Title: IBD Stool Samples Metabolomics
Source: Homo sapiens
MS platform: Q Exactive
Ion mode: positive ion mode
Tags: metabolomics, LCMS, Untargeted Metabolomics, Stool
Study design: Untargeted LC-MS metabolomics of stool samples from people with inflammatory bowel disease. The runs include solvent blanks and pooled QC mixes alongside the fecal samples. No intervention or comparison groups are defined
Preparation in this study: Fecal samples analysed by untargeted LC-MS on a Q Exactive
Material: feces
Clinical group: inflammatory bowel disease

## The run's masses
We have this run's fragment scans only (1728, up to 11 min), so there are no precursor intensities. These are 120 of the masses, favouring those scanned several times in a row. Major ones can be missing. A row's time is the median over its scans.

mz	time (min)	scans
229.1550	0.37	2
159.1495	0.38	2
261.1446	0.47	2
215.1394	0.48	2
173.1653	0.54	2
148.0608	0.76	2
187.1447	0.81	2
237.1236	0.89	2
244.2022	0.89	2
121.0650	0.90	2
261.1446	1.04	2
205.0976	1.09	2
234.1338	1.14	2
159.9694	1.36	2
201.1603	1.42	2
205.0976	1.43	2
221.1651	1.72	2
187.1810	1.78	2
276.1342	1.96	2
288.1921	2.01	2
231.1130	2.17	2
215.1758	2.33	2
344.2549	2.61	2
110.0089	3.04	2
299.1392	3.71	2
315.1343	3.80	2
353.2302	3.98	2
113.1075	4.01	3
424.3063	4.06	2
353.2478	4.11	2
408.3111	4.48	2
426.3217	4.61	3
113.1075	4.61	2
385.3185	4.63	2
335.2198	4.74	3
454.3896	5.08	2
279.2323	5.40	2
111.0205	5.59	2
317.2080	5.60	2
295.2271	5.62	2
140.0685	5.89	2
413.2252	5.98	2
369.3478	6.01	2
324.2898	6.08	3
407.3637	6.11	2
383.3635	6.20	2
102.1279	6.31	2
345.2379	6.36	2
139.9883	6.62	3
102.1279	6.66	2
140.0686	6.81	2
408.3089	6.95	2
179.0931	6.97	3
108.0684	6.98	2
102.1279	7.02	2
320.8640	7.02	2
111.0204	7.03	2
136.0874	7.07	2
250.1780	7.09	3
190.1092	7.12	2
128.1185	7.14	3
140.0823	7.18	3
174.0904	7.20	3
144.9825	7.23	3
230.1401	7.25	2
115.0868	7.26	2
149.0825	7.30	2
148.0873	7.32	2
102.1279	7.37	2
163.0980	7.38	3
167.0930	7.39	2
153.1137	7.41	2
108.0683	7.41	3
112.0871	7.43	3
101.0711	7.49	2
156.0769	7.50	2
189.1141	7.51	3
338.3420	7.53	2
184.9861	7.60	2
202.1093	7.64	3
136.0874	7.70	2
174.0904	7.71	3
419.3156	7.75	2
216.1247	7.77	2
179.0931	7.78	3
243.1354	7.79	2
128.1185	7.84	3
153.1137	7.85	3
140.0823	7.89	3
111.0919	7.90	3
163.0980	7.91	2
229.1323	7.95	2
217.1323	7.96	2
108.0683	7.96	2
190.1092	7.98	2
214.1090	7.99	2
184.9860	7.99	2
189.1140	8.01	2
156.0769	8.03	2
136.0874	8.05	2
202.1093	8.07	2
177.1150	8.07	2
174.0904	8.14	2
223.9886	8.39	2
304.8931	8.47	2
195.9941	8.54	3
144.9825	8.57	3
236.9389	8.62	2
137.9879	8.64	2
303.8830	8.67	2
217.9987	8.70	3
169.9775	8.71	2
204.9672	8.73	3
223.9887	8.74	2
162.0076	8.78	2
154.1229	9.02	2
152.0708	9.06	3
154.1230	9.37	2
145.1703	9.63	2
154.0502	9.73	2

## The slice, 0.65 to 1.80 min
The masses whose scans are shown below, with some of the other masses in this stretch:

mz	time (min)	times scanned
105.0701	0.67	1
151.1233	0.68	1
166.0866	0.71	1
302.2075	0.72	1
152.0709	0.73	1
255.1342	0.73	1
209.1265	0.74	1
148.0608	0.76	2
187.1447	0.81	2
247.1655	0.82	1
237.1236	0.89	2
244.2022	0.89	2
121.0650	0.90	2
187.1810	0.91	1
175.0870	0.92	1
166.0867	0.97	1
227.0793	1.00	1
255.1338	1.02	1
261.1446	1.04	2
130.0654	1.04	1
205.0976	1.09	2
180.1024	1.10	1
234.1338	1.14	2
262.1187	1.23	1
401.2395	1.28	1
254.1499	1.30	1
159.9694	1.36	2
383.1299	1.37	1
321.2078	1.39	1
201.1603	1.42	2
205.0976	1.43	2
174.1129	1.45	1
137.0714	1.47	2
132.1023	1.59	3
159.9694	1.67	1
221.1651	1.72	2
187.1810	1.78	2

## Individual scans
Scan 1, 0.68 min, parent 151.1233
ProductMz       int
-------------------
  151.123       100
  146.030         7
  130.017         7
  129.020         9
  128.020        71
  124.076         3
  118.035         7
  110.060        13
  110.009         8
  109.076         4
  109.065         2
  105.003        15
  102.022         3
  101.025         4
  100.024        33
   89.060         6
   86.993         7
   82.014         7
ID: Ion formula probably C9H15N2+. This spectrum alone may not be enough to confirm it. Some main peaks are unassigned, so the spectrum may be mixed.

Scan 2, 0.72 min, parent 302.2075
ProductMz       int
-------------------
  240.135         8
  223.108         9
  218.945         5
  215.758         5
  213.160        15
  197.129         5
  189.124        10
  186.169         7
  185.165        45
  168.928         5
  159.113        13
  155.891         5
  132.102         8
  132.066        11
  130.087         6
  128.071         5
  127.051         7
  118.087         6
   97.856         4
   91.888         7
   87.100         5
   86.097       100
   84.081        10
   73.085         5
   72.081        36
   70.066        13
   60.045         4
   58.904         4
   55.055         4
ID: [M+H]+ of C14H27N3O4; a weak lead is Ile-Val-Ala, CCC(C)C(N)C(=O)NC(C(=O)NC(C)C(=O)O)C(C)C or something close to it.
Assigned peaks:
- 240.135 C11H18N3O3+
- 213.160 C11H21N2O2+ (C3H7NO2 lost)
- 197.129 C10H17N2O2+
- 189.124 C8H17N2O3+
- 185.165 C10H21N2O+
- 159.113 C7H15N2O2+
- 132.102 C6H14NO2+
- 132.066 C5H10NO3+
- 130.087 C6H12NO2+
- 128.071 C6H10NO2+
- 127.051 C5H7N2O2+
- 118.087 C5H12NO2+
- 86.097 C5H12N+
- 84.081 C5H10N+
- 72.081 C4H10N+
- 70.066 C4H8N+
- 60.045 C2H6NO+
- 55.055 C4H7+
Structure candidates for C14H27N3O4 [M+H]+, most likely first:
- 0.23 Ile-Val-Ala, CCC(C)C(N)C(=O)NC(C(=O)NC(C)C(=O)O)C(C)C
- 0.04 Val-Ile-Ala, CCC(C)C(NC(=O)C(N)C(C)C)C(=O)NC(C)C(=O)O
- 0.03 Leu-Val-Ala, CC(C)CC(N)C(=O)NC(C(=O)NC(C)C(=O)O)C(C)C
- 0.70 none of these

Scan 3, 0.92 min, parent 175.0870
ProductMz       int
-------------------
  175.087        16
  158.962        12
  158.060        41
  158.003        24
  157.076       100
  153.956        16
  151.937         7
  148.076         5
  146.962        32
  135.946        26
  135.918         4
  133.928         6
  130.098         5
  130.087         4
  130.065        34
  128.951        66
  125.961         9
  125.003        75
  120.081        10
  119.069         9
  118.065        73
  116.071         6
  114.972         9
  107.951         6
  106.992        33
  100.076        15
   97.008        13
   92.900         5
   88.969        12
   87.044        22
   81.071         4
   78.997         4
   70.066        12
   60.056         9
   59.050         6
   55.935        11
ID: Likely formula C10H10N2O ([M+H]+, ion C10H11N2O+). Some main peaks are unassigned, so the spectrum may be mixed.

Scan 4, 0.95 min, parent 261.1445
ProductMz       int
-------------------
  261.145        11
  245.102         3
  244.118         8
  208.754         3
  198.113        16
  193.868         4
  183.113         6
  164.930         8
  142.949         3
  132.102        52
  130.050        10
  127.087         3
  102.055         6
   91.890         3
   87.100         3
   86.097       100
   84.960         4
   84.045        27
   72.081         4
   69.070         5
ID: [M+H]+ of C11H20N2O5. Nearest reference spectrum gamma-Glutamylleucine, C(CC(C)C)(NC(=O)CCC(N)C(=O)O)C(=O)O; the fit is partial, so an isomer is as likely.
Assigned peaks:
- 261.145 C11H21N2O5+ precursor
- 244.118 C11H18NO5+ (NH3 lost)
- 198.113 C10H16NO3+ (CH5NO2 lost)
- 132.102 C6H14NO2+
- 130.050 C5H8NO3+
- 102.055 C4H8NO2+
- 86.097 C5H12N+
- 84.045 C4H6NO+

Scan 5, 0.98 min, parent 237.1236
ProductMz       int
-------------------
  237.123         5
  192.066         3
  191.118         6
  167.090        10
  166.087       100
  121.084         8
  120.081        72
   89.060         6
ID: Ion formula C12H17N2O3+; adduct and structure open.
Assigned peaks:
- 237.123 C12H17N2O3+ precursor
- 191.118 C11H15N2O+ (CH2O2 lost)
- 166.087 C9H12NO2+ (C3H5NO lost)
- 120.081 C8H10N+
Structure candidates for C12H16N2O3 [M+H]+, most likely first:
- 0.29 Ala-phe, CC(N)C(=O)NC(Cc1ccccc1)C(=O)O
- 0.08 2-(ethylcarbamoylamino)-3-phenylpropanoic acid, CCNC(=O)NC(Cc1ccccc1)C(=O)O
- 0.03 beta-Ala-Phe, NCCC(=O)NC(Cc1ccccc1)C(=O)O
- 0.60 none of these

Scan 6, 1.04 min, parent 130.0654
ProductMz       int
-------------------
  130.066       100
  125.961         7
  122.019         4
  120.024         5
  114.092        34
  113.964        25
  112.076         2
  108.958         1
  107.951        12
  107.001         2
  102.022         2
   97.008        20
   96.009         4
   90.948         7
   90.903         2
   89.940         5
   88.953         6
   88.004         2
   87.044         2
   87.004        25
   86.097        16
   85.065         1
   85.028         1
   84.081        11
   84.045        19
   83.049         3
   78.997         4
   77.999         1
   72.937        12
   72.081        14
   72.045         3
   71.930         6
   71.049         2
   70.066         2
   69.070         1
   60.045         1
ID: Ion formula probably C9H8N+. This ion alone may not settle the call. Some main peaks are unassigned, so the spectrum may be mixed.

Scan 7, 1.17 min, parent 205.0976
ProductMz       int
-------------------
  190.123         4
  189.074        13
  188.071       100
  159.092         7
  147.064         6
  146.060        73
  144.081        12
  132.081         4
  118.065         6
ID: Putatively Tryptophan (C11H12N2O2, [M+H]+): NC(Cc1c[nH]c2ccccc12)C(=O)O Could also be O=C(O)CNCc1c[nH]c2ccccc12.
Assigned peaks:
- 188.071 C11H10NO2+ (NH3 lost)
- 159.092 C10H11N2+ (CH2O2 lost)
- 146.060 C9H8NO+ (C2H5NO lost)
- 144.081 C10H10N+ (CH3NO2 lost)
- 132.081 C9H10N+ (C2H3NO2 lost)
- 118.065 C8H8N+ (C3H5NO2 lost)

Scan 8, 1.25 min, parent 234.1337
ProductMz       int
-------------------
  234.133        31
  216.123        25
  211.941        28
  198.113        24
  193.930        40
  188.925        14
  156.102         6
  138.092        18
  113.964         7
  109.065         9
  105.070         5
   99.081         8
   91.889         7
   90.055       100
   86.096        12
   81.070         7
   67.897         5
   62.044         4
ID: Likely formula C10H19NO5 ([M+H]+, ion C10H20NO5+).
Assigned peaks:
- 234.133 C10H20NO5+ precursor
- 216.123 C10H18NO4+ (H2O lost)
- 198.113 C10H16NO3+ (2 H2O lost)
- 156.102 C8H14NO2+ (C2H6O3 lost)
- 138.092 C8H12NO+
- 109.065 C7H9O+
- 105.070 C8H9+
- 99.081 C6H11O+
- 90.055 C3H8NO2+
- 86.096 C5H12N+
- 81.070 C6H9+
Structure candidates for C10H19NO5 [M+H]+, most likely first:
- 0.28 CC(O)C(C)(C)C(O)C(=O)NCCC(=O)O
- 0.72 none of these

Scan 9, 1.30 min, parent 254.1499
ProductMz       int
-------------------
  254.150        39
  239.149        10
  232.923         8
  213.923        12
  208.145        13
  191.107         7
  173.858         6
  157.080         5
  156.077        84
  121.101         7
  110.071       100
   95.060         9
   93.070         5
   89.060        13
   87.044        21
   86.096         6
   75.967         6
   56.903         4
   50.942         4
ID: Likely 2-(hexanoylamino)-3-(1H-imidazol-5-yl)propanoic acid, CCCCCC(=O)NC(Cc1cnc[nH]1)C(=O)O or a close isomer (C12H19N3O3, [M+H]+).
Assigned peaks:
- 254.150 C12H20N3O3+ precursor
- 208.145 C11H18N3O+ (CH2O2 lost)
- 156.077 C6H10N3O2+ (C6H10O lost)
- 121.101 C9H13+
- 110.071 C5H8N3+
- 95.060 C5H7N2+
- 93.070 C7H9+
- 87.044 C4H7O2+
- 86.096 C5H12N+
Structure candidates for C12H19N3O3 [M+H]+, most likely first:
- 0.36 2-(hexanoylamino)-3-(1H-imidazol-5-yl)propanoic acid, CCCCCC(=O)NC(Cc1cnc[nH]1)C(=O)O
- 0.04 His-C6:0, CCCCCC(=O)NC(Cc1ncc[nH]1)C(=O)O
- 0.60 none of these

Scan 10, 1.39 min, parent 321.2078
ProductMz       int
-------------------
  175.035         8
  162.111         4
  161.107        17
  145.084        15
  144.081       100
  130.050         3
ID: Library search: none. Ranked ion formulas (unconfirmed): C20H25N4+ 0.23. Small ions: 161.107 C10H13N2+, 144.081 C10H10N+.

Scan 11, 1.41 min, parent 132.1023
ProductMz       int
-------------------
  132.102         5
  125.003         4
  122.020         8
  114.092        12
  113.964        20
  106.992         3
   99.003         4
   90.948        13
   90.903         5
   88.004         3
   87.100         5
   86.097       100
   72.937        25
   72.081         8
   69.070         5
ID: Likely formula C6H13NO2 ([M+H]+, ion C6H14NO2+). Class: Carboxylic acids and derivatives.
Assigned peaks:
- 132.102 C6H14NO2+ precursor
- 114.092 C6H12NO+ (H2O lost)
- 86.097 C5H12N+ (CH2O2 lost)
- 72.081 C4H10N+ (C2H4O2 lost)
- 69.070 C5H9+ (CH5NO2 lost)
Structure candidates for C6H13NO2 [M+H]+, most likely first:
- 0.29 Leucine, CC(C)CC(N)C(=O)O
- 0.12 Isoleucine, CCC(C)C(N)C(=O)O
- 0.05 Norleucine, CCCCC(N)C(=O)O
- 0.54 none of these

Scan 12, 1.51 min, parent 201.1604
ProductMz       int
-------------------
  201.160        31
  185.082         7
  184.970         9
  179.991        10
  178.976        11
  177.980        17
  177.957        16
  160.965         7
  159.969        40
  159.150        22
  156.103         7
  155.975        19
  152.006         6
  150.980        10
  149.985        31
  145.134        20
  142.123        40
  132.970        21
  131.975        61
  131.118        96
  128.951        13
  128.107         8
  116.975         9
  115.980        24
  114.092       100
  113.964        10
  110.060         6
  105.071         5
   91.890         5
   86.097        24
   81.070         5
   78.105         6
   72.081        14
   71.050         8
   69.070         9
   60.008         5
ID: Likely formula C10H20N2O2 ([M+H]+, ion C10H21N2O2+). A better scan would help confirm this.
Assigned peaks:
- 201.160 C10H21N2O2+ precursor
- 159.150 C8H19N2O+ (C2H2O lost)
- 156.103 C8H14NO2+ (C2H7N lost)
- 145.134 C7H17N2O+ (C3H4O lost)
- 142.123 C8H16NO+ (C2H5NO lost)
- 131.118 C6H15N2O+ (C4H6O lost)
- 128.107 C7H14NO+ (C3H7NO lost)
- 114.092 C6H12NO+ (C4H9NO lost)
- 110.060 C6H8NO+
- 105.071 C8H9+
- 86.097 C5H12N+
- 81.070 C6H9+
- 72.081 C4H10N+
- 71.050 C4H7O+
- 69.070 C5H9+
- 60.008 CH2NO2+

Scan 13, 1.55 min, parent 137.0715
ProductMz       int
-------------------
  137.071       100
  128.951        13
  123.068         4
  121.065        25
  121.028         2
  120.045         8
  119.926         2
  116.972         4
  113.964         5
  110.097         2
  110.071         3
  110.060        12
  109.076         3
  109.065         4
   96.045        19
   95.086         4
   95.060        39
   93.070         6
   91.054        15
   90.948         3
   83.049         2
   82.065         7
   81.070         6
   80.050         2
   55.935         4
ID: Ion formula C7H9N2O+; adduct and structure open.
Assigned peaks:
- 137.071 C7H9N2O+ precursor
- 120.045 C7H6NO+ (NH3 lost)
- 110.060 C6H8NO+ (HCN lost)
- 109.076 C6H9N2+ (CO lost)
- 96.045 C5H6NO+ (C2H3N lost)
- 95.060 C5H7N2+ (C2H2O lost)
- 83.049 C5H7O+ (C2H2N2 lost)
- 82.065 C5H8N+ (C2HNO lost)
- 81.070 C6H9+ (CN2O lost)
- 80.050 C5H6N+ (C2H3NO lost)

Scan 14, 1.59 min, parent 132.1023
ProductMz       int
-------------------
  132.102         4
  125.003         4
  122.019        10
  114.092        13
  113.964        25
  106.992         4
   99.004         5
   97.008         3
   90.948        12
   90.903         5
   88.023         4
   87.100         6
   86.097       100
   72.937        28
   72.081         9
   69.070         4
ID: Likely formula C6H13NO2 ([M+H]+, ion C6H14NO2+). Class: Carboxylic acids and derivatives.
Assigned peaks:
- 132.102 C6H14NO2+ precursor
- 114.092 C6H12NO+ (H2O lost)
- 86.097 C5H12N+ (CH2O2 lost)
- 72.081 C4H10N+ (C2H4O2 lost)
Structure candidates for C6H13NO2 [M+H]+, most likely first:
- 0.29 Leucine, CC(C)CC(N)C(=O)O
- 0.12 Isoleucine, CCC(C)C(N)C(=O)O
- 0.05 Norleucine, CCCCC(N)C(=O)O
- 0.54 none of these

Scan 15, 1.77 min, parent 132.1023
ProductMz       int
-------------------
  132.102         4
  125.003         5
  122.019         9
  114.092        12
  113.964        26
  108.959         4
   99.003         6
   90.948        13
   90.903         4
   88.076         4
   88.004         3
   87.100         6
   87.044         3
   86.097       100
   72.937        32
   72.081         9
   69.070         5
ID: Likely formula C6H13NO2 ([M+H]+, ion C6H14NO2+).
Assigned peaks:
- 132.102 C6H14NO2+ precursor
- 114.092 C6H12NO+ (H2O lost)
- 88.076 C4H10NO+ (C2H4O lost)
- 86.097 C5H12N+ (CH2O2 lost)
- 72.081 C4H10N+ (C2H4O2 lost)
- 69.070 C5H9+ (CH5NO2 lost)
Structure candidates for C6H13NO2 [M+H]+, most likely first:
- 0.29 Leucine, CC(C)CC(N)C(=O)O
- 0.12 Isoleucine, CCC(C)C(N)C(=O)O
- 0.05 Norleucine, CCCCC(N)C(=O)O
- 0.54 none of these

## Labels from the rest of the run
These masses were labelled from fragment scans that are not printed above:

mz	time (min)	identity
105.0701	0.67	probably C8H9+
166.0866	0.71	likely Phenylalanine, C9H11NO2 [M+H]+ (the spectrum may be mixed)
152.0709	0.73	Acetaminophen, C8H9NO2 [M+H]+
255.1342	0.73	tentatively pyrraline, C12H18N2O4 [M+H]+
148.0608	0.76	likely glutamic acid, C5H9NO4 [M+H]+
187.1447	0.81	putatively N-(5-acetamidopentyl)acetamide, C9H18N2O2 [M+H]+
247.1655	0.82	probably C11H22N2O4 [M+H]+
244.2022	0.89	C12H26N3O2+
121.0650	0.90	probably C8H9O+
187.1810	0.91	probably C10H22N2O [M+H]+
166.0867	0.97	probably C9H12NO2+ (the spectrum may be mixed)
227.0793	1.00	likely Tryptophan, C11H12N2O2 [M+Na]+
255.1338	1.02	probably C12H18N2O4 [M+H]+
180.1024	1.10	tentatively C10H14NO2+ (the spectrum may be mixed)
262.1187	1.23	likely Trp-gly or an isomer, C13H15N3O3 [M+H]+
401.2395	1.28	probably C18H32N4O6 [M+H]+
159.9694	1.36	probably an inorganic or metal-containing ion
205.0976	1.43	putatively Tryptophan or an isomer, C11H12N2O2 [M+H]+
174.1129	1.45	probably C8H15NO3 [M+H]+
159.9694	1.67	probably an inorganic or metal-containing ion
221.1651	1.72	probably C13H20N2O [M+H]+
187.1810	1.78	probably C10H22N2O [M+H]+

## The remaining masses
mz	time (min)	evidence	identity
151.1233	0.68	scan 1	tentatively C9H15N2+ (the spectrum may be mixed)
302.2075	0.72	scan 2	tentatively Ile-Val-Ala or an isomer, C14H27N3O4 [M+H]+
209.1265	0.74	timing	probably [M+Na]+ of the molecule that gives 187.1447 (putatively N-(5-acetamidopentyl)acetamide)
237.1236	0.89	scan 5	C12H17N2O3+
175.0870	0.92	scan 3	probably C10H10N2O [M+H]+ (the spectrum may be mixed)
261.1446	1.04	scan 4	tentatively gamma-Glutamylleucine or an isomer, C11H20N2O5 [M+H]+
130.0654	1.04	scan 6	tentatively C9H8N+ (the spectrum may be mixed)
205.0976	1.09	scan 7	putatively Tryptophan or an isomer, C11H12N2O2 [M+H]+
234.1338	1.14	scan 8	probably C10H19NO5 [M+H]+
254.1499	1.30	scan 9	likely 2-(hexanoylamino)-3-(1H-imidazol-5-yl)propanoic acid or an isomer, C12H19N3O3 [M+H]+
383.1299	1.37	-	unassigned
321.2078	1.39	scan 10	unassigned
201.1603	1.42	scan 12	probably C10H20N2O2 [M+H]+
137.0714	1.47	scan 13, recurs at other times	C7H9N2O+ (perhaps background, or a peak's tail)
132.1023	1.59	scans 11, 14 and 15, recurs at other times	probably C6H13NO2 [M+H]+ (perhaps background, or a peak's tail)

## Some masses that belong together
- At 0.81 min, 2 masses probably come from one molecule, putatively N-(5-acetamidopentyl)acetamide (C9H18N2O2): 187.1447 [M+H]+ and 209.1265 [M+Na]+.